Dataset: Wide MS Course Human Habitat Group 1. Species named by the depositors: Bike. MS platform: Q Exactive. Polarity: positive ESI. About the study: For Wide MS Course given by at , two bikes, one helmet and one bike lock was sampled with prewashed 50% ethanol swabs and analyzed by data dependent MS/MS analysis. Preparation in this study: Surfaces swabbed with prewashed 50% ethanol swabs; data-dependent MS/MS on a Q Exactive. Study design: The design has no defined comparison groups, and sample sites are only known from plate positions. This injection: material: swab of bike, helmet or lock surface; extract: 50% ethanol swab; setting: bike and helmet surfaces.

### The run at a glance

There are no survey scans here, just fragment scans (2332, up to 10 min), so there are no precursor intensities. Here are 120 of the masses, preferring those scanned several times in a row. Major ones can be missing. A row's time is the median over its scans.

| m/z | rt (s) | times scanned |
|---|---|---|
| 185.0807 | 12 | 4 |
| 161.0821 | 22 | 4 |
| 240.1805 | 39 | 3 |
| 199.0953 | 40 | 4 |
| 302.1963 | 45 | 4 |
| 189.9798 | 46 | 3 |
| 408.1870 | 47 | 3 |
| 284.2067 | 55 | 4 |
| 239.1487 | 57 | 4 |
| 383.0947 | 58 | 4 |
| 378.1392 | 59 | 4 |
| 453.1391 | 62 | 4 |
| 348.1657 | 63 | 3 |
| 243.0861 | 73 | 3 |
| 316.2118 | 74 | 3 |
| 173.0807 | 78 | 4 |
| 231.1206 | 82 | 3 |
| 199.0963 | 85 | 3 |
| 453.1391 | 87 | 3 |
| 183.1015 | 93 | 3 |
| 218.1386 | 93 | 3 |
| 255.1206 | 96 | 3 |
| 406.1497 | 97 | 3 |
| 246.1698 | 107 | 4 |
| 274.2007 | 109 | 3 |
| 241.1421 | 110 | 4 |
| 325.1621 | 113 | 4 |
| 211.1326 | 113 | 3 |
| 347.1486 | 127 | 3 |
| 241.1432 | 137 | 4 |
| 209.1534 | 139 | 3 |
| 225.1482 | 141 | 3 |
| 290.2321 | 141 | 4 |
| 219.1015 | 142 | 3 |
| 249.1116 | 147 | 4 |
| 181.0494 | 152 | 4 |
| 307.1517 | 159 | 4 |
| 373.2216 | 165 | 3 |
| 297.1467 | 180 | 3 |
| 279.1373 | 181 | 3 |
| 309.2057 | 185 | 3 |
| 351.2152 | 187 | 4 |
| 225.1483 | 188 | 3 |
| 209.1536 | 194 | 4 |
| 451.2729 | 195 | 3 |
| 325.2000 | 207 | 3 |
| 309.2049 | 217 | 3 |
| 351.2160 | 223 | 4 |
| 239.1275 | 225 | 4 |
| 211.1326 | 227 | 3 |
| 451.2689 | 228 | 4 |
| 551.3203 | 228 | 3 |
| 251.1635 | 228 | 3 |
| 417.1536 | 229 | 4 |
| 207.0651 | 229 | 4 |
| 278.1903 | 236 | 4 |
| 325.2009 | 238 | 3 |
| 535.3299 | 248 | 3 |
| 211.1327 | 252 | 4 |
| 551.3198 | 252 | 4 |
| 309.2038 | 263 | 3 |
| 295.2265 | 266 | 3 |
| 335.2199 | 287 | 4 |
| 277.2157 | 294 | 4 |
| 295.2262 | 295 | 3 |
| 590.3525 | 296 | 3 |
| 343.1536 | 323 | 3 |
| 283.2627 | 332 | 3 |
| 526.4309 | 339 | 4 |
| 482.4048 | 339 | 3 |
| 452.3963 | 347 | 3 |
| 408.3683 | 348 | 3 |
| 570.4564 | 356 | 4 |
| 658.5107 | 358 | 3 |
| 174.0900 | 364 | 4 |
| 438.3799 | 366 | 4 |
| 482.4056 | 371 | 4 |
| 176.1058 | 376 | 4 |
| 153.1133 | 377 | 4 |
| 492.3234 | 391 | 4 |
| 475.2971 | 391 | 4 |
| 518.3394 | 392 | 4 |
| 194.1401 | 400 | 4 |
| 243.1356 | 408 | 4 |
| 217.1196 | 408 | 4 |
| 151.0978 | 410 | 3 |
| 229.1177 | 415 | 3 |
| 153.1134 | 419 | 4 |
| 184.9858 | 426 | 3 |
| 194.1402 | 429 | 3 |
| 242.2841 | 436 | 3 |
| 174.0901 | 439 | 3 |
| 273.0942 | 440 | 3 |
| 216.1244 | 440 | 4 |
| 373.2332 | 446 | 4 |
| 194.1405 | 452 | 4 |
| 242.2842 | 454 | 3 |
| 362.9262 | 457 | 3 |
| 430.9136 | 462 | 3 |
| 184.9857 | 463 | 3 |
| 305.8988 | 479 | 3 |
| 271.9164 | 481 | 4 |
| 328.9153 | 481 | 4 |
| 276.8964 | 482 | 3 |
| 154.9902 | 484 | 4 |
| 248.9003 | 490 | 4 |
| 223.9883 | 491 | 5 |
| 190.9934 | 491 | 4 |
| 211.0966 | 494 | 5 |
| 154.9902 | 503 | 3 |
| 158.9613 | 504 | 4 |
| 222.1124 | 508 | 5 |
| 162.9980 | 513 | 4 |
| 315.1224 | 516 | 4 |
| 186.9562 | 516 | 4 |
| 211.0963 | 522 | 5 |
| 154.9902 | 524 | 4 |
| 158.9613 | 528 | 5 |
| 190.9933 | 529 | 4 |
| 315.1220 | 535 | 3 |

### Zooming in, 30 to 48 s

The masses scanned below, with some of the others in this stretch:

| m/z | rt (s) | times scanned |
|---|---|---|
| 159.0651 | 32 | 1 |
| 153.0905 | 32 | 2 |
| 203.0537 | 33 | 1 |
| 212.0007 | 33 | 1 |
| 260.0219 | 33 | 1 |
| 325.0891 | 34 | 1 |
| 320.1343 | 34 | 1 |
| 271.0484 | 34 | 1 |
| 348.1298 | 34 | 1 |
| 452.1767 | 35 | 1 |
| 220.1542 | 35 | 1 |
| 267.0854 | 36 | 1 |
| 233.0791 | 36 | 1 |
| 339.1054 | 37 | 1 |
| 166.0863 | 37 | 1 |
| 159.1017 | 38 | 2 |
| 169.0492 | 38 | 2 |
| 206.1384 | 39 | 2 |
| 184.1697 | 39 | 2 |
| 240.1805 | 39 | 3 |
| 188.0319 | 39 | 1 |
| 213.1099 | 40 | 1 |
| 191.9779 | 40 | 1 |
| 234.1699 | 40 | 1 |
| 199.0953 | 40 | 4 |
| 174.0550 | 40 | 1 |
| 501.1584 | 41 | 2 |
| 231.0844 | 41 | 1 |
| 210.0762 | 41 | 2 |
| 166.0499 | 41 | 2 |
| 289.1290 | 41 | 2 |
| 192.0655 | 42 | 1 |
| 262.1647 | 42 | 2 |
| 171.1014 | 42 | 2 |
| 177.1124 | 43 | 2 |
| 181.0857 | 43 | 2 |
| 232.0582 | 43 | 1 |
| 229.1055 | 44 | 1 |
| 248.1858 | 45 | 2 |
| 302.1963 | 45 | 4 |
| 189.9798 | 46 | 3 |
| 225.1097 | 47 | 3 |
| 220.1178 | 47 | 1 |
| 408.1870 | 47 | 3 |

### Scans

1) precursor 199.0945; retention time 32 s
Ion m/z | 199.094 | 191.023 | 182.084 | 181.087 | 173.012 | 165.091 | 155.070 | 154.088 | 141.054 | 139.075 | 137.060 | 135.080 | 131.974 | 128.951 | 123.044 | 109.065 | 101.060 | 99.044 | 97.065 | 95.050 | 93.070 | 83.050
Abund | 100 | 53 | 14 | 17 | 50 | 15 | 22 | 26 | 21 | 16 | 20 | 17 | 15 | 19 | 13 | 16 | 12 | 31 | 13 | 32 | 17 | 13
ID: Fragments with one fitting formula: 155.070 C8H11O3+, 123.044 C7H7O2+, 101.060 C5H9O2+.

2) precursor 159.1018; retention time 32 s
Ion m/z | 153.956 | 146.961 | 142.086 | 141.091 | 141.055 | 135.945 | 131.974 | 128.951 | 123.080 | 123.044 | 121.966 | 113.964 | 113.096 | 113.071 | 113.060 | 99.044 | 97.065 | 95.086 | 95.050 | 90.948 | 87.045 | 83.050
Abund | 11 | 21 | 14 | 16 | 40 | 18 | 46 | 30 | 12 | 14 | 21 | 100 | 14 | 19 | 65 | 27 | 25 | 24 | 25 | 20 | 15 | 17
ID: Ion formula probably C8H15O3+. Much of the strong signal is not assigned to this ion.

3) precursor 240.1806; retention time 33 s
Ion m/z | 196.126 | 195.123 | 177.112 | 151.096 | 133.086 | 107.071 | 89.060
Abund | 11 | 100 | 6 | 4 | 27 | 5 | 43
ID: Likely 3,6,9,12-Tetraoxatetradecan-1-ol, CCOCCOCCOCCOCCO (C10H22O5, [M+NH4]+). Class: Organooxygen compounds.
Peaks: m/z 89.060 C4H9O2+; m/z 107.071 C4H11O3+ (piece *OCCOCCO); m/z 151.096 C6H15O4+ (piece *OCCOCCOCCO); m/z 177.112 C8H17O4+; m/z 195.123 C8H19O5+ (loss of C2H7N)
Structure candidates for C10H22O5 [M+NH4]+, most likely first: 3,6,9,12-Tetraoxatetradecan-1-ol, CCOCCOCCOCCOCCO, p=0.73; other, p=0.27

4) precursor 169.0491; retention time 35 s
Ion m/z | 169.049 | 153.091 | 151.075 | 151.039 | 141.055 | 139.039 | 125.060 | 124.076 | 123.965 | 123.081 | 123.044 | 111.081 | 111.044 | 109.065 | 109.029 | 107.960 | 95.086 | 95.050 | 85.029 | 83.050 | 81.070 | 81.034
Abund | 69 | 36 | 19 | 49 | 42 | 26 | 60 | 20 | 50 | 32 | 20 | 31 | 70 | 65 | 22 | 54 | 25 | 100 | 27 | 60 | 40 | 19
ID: Formula only (level 4): ion C8H9O4+; adduct uncertain.
Peaks: m/z 81.034 C5H5O+ (loss of C3H4O3); m/z 81.070 C6H9+ (loss of C2O4); m/z 83.050 C5H7O+ (loss of C3H2O3); m/z 85.029 C4H5O2+ (loss of C4H4O2); m/z 95.050 C6H7O+ (loss of C2H2O3); m/z 109.029 C6H5O2+ (loss of C2H4O2); m/z 111.044 C6H7O2+ (loss of C2H2O2); m/z 123.044 C7H7O2+ (loss of CH2O2); m/z 125.060 C7H9O2+ (loss of CO2); m/z 139.039 C7H7O3+ (loss of CH2O); m/z 141.055 C7H9O3+ (loss of CO); m/z 151.039 C8H7O3+ (loss of H2O); m/z 169.049 precursor

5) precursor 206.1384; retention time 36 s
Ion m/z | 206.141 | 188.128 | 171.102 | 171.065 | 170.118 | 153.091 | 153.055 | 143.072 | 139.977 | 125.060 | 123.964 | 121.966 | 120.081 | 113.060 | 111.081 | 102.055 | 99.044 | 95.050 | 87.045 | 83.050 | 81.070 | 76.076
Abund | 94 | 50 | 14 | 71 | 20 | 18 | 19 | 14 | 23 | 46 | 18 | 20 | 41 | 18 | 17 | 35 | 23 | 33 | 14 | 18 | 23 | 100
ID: Precursor loses H2O to 188.128, H2O + NH3 to 171.102, 2 H2O to 170.118. Fragments with one fitting formula: 102.055 C4H8NO2+, 87.045 C4H7O2+, 76.076 C3H10NO+.

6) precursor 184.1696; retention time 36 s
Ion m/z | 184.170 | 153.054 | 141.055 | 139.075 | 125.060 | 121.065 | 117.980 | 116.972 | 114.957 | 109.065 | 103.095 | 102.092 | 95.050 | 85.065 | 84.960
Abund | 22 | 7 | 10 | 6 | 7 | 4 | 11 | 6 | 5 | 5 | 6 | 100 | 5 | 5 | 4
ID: Likely formula C11H21NO ([M+H]+, ion C11H22NO+).
Peaks: m/z 85.065 C5H9O+ (loss of C6H13N); m/z 95.050 C6H7O+; m/z 102.092 C5H12NO+ (loss of C6H10); m/z 184.170 precursor

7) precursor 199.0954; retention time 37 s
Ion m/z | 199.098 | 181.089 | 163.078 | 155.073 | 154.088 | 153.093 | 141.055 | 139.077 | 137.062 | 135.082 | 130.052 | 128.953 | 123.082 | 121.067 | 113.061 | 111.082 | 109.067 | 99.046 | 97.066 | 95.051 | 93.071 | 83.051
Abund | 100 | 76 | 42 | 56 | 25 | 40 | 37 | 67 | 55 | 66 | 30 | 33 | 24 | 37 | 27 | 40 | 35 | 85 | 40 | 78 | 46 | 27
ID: Composition C10H15O4+; not identified further. A better scan would help confirm this. Much of the strong signal is not assigned to this ion.

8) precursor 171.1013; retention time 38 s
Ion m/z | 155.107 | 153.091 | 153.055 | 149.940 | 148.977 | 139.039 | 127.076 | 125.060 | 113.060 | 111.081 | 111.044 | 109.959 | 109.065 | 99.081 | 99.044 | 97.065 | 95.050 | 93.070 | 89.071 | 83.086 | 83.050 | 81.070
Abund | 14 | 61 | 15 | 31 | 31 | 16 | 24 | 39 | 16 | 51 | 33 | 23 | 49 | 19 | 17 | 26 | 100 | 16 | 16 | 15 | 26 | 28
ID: Composition C9H15O3+; not identified further.
Peaks: m/z 81.070 C6H9+ (loss of C3H6O3); m/z 83.050 C5H7O+ (loss of C4H8O2); m/z 83.086 C6H11+ (loss of C3H4O3); m/z 93.070 C7H9+ (loss of C2H6O3); m/z 95.050 C6H7O+ (loss of C3H8O2); m/z 97.065 C6H9O+ (loss of C3H6O2); m/z 99.044 C5H7O2+ (loss of C4H8O); m/z 99.081 C6H11O+ (loss of C3H4O2); m/z 109.065 C7H9O+ (loss of C2H6O2); m/z 111.044 C6H7O2+ (loss of C3H8O); m/z 111.081 C7H11O+ (loss of C2H4O2); m/z 113.060 C6H9O2+ (loss of C3H6O); m/z 125.060 C7H9O2+ (loss of C2H6O); m/z 127.076 C7H11O2+ (loss of C2H4O)

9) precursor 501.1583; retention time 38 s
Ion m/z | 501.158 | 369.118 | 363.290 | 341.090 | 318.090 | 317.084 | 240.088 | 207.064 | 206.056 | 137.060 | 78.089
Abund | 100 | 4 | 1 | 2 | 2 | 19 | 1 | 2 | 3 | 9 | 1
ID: [M+Na]+ of C20H30O13; a weak lead is COc1cc(OC)c(OC2OC(COC3OCC(O)(CO)C3O)C(O)C(O)C2O)c(OC)c1 or something close to it. Class: Organooxygen compounds.
Peaks: m/z 137.060 C8H9O2+; m/z 317.084 C11H18NaO9+ (loss of C9H12O4); m/z 369.118 C17H21O9+; m/z 501.158 precursor

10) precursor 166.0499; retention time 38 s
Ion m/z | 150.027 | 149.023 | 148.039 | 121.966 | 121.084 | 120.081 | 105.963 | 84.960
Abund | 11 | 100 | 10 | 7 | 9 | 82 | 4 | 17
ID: Ion formula probably C8H8NO3+. Much of the strong signal is not assigned to this ion.

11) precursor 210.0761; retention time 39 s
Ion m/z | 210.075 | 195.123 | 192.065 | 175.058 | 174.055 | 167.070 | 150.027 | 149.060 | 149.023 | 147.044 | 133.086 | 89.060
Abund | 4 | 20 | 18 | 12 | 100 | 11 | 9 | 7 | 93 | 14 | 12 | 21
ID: Composition C10H12NO4+; not identified further.
Peaks: m/z 89.060 C4H9O2+ (loss of C6H3NO2); m/z 147.044 C9H7O2+ (loss of CH5NO2); m/z 149.023 C8H5O3+ (loss of C2H7NO); m/z 149.060 C9H9O2+ (loss of CH3NO2); m/z 167.070 C9H11O3+ (loss of HNCO); m/z 174.055 C10H8NO2+ (loss of 2 H2O); m/z 192.065 C10H10NO3+ (loss of H2O); m/z 210.075 precursor

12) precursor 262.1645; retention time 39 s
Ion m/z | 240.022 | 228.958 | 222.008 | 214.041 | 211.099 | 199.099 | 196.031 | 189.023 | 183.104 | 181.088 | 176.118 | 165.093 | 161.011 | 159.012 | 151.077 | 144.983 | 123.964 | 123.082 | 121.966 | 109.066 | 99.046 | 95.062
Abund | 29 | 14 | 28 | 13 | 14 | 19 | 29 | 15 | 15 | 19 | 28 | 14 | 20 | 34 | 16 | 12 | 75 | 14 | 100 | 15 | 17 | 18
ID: Ion formula probably C12H24NO5+. A better scan would help confirm this. Much of the strong signal is not assigned to this ion.

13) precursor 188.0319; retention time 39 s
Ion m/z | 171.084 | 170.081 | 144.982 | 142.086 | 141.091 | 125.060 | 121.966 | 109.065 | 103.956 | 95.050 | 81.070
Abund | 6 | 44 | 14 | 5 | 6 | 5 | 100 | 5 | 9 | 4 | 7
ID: Ion formula probably C8H7NNaO3+. Another ion of the same compound would help confirm this. Much of the strong signal is not assigned to this ion.

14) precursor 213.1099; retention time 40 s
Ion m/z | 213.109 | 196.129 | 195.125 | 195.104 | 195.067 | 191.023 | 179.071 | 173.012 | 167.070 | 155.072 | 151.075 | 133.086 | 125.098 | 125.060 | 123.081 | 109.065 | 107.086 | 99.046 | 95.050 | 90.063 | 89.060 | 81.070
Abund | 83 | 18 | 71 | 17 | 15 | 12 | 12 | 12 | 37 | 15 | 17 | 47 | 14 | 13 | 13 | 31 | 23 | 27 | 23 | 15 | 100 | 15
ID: Fragments with one fitting formula: 89.060 C4H9O2+.

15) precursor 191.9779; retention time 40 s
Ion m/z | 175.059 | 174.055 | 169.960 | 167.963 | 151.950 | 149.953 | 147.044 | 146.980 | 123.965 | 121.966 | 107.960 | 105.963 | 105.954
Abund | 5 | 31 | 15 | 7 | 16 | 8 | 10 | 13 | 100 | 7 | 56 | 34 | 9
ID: Reads as inorganic or metal-containing ion.

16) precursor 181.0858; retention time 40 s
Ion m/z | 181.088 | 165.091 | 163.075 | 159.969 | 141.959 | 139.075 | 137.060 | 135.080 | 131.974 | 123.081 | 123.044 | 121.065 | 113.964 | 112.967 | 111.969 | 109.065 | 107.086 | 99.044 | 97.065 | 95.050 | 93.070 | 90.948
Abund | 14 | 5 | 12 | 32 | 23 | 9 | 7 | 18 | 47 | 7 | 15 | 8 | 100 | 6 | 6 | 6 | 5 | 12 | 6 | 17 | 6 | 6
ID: Ion formula probably C10H13O3+. Much of the strong signal is not assigned to this ion.

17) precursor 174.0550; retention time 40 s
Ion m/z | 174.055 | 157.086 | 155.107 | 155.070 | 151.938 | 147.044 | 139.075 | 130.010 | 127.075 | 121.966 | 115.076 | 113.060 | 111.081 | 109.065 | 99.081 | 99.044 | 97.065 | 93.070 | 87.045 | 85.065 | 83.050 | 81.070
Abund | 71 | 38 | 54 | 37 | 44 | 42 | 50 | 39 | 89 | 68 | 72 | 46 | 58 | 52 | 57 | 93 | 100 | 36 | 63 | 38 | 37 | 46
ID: Composition C10H8NO2+; not identified further. Possibly formed in the source. Much of the strong signal is not assigned to this ion.

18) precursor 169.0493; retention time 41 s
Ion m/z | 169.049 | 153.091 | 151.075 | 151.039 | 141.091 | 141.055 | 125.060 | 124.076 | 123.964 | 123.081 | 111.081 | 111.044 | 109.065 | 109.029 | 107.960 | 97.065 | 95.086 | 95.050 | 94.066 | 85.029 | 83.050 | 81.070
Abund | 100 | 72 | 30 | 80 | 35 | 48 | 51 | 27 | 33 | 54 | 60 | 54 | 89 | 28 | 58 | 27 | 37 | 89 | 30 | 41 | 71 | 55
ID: Likely formula C8H8O4 ([M+H]+, ion C8H9O4+).
Peaks: m/z 81.070 C6H9+ (loss of C2O4); m/z 83.050 C5H7O+ (loss of C3H2O3); m/z 85.029 C4H5O2+ (loss of C4H4O2); m/z 95.050 C6H7O+ (loss of C2H2O3); m/z 97.065 C6H9O+ (loss of C2O3); m/z 109.029 C6H5O2+ (loss of C2H4O2); m/z 111.044 C6H7O2+ (loss of C2H2O2); m/z 125.060 C7H9O2+ (loss of CO2); m/z 141.055 C7H9O3+ (loss of CO); m/z 151.039 C8H7O3+ (loss of H2O); m/z 169.049 precursor

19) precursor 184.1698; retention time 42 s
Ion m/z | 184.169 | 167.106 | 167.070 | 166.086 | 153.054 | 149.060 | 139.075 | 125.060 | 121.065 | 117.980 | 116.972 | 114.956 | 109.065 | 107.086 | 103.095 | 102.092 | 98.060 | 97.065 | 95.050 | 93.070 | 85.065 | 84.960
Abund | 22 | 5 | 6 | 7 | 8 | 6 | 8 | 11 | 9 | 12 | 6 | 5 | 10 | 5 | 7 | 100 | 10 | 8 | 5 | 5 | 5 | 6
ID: Likely formula C11H21NO ([M+H]+, ion C11H22NO+).
Peaks: m/z 85.065 C5H9O+ (loss of C6H13N); m/z 93.070 C7H9+; m/z 95.050 C6H7O+; m/z 97.065 C6H9O+ (loss of C5H13N); m/z 98.060 C5H8NO+ (loss of C6H14); m/z 102.092 C5H12NO+ (loss of C6H10); m/z 107.086 C8H11+; m/z 184.169 precursor

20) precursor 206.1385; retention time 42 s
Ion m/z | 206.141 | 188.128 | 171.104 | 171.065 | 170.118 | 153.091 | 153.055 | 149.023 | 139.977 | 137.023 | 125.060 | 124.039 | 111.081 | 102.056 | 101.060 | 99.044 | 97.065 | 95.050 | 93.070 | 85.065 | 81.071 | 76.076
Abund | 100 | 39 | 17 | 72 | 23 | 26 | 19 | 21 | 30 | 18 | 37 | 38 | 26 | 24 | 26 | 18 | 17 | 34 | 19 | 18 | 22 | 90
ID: Precursor loses H2O to 188.128, 2 H2O to 170.118. Fragments with one fitting formula: 102.056 C4H8NO2+, 101.060 C5H9O2+, 85.065 C5H9O+, 76.076 C3H10NO+.

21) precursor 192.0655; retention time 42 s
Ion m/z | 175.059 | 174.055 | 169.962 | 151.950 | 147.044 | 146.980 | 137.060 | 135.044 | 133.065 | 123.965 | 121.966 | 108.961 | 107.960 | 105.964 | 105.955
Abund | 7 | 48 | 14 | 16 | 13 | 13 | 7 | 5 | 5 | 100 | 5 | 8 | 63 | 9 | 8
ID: Ion formula probably C10H10NO3+. Much of the strong signal is not assigned to this ion.

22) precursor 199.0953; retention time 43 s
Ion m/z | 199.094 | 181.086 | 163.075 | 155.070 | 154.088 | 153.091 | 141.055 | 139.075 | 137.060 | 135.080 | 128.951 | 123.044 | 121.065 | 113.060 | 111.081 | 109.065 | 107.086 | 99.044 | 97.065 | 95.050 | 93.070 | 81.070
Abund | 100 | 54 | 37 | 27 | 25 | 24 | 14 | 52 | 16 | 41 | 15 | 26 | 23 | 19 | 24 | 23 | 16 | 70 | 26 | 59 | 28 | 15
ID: Precursor loses H2O to 181.086, 2 H2O to 163.075, C2H4O2 to 139.075. Fragments with one fitting formula: 155.070 C8H11O3+, 141.055 C7H9O3+, 123.044 C7H7O2+, 121.065 C8H9O+, 113.060 C6H9O2+, 111.081 C7H11O+, 109.065 C7H9O+, 107.086 C8H11+, 99.044 C5H7O2+, 97.065 C6H9O+, 95.050 C6H7O+, 93.070 C7H9+, 81.070 C6H9+.

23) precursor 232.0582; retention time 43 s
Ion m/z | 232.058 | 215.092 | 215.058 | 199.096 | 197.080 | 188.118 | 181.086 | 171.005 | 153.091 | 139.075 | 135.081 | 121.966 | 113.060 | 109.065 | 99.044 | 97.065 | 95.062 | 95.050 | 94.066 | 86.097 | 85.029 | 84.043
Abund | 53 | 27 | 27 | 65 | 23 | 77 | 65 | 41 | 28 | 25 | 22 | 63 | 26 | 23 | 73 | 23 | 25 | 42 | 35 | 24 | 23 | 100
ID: Composition C10H11NNaO4+; not identified further. Another ion of the same compound would help confirm this.

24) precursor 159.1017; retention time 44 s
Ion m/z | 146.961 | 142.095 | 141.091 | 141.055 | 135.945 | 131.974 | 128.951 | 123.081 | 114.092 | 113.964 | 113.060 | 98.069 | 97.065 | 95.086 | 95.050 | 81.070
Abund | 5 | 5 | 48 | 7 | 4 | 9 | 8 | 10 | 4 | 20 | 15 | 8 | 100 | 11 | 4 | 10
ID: Likely formula C8H14O3 ([M+H]+, ion C8H15O3+).
Peaks: m/z 81.070 C6H9+ (loss of C2H6O3); m/z 95.050 C6H7O+; m/z 95.086 C7H11+ (loss of CH2O2 + H2O); m/z 97.065 C6H9O+ (loss of C2H6O2); m/z 113.060 C6H9O2+ (loss of C2H6O); m/z 141.091 C8H13O2+ (loss of H2O)

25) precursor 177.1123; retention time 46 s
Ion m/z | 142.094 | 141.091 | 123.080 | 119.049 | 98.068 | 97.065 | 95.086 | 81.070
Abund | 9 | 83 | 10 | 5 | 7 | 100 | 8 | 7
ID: Composition C8H17O4+; not identified further.
Peaks: m/z 81.070 C6H9+; m/z 95.086 C7H11+; m/z 97.065 C6H9O+; m/z 141.091 C8H13O2+ (loss of 2 H2O)

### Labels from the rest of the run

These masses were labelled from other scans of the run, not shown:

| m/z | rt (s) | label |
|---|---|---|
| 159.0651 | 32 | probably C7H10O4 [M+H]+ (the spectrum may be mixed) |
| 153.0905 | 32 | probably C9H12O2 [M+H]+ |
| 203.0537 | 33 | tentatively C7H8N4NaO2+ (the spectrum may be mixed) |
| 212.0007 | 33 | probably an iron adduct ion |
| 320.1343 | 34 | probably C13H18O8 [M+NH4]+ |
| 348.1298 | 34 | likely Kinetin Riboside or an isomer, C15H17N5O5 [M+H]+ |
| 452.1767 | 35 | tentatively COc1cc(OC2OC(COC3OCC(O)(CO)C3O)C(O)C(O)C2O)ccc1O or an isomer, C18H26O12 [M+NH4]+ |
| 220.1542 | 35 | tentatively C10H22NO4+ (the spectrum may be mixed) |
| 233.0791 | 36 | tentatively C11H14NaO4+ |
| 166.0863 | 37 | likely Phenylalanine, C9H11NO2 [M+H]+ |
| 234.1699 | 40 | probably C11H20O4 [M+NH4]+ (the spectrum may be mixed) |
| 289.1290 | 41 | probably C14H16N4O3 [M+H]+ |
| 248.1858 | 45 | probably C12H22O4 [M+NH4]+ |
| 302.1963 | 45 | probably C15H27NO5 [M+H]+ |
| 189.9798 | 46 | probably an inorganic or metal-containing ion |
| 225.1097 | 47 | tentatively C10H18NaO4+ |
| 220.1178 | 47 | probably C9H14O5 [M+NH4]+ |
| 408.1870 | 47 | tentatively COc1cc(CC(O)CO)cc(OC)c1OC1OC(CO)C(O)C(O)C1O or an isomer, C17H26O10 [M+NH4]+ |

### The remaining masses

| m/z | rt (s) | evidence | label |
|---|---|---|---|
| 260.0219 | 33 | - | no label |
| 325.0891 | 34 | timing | probably [M+Na]+ of the molecule that gives 320.1343 (C13H18O8) |
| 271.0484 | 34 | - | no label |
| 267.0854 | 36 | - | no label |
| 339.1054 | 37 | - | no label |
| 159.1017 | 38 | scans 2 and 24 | probably C8H14O3 [M+H]+ |
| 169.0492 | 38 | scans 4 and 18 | probably C8H8O4 [M+H]+ |
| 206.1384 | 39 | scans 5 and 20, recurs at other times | no label (perhaps background, or a peak's tail) |
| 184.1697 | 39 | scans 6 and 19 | probably C11H21NO [M+H]+ |
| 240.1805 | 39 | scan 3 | likely 3,6,9,12-Tetraoxatetradecan-1-ol, C10H22O5 [M+NH4]+, usually a lab contaminant |
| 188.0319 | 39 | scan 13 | tentatively C8H7NNaO3+ (the spectrum may be mixed) |
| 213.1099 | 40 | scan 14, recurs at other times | no label (perhaps background, or a peak's tail) |
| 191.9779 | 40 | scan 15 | probably an inorganic or metal-containing ion |
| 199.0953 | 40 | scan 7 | probably C10H15O4+ (the spectrum may be mixed) |
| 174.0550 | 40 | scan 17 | probably C10H8NO2+ (the spectrum may be mixed) |
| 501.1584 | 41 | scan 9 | tentatively COc1cc(OC)c(OC2OC(COC3OCC(O)(CO)C3O)C(O)C(O)C2O)c(OC)c1 or an isomer, C20H30O13 [M+Na]+ |
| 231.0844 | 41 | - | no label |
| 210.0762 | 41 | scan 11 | C10H12NO4+ |
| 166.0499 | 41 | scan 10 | tentatively C8H8NO3+ (the spectrum may be mixed) |
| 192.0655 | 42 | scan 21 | tentatively C10H10NO3+ (the spectrum may be mixed) |
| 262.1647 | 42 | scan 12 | tentatively C12H24NO5+ (the spectrum may be mixed) |
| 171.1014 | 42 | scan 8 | C9H15O3+ |
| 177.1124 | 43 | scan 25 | C8H17O4+ |
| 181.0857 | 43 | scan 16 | tentatively C10H13O3+ (the spectrum may be mixed) |
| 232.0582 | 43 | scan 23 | probably C10H11NNaO4+ |
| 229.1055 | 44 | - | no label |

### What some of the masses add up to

- At 34 s, 2 masses probably come from one molecule, C13H18O8: 320.1343 [M+NH4]+ and 325.0891 [M+Na]+.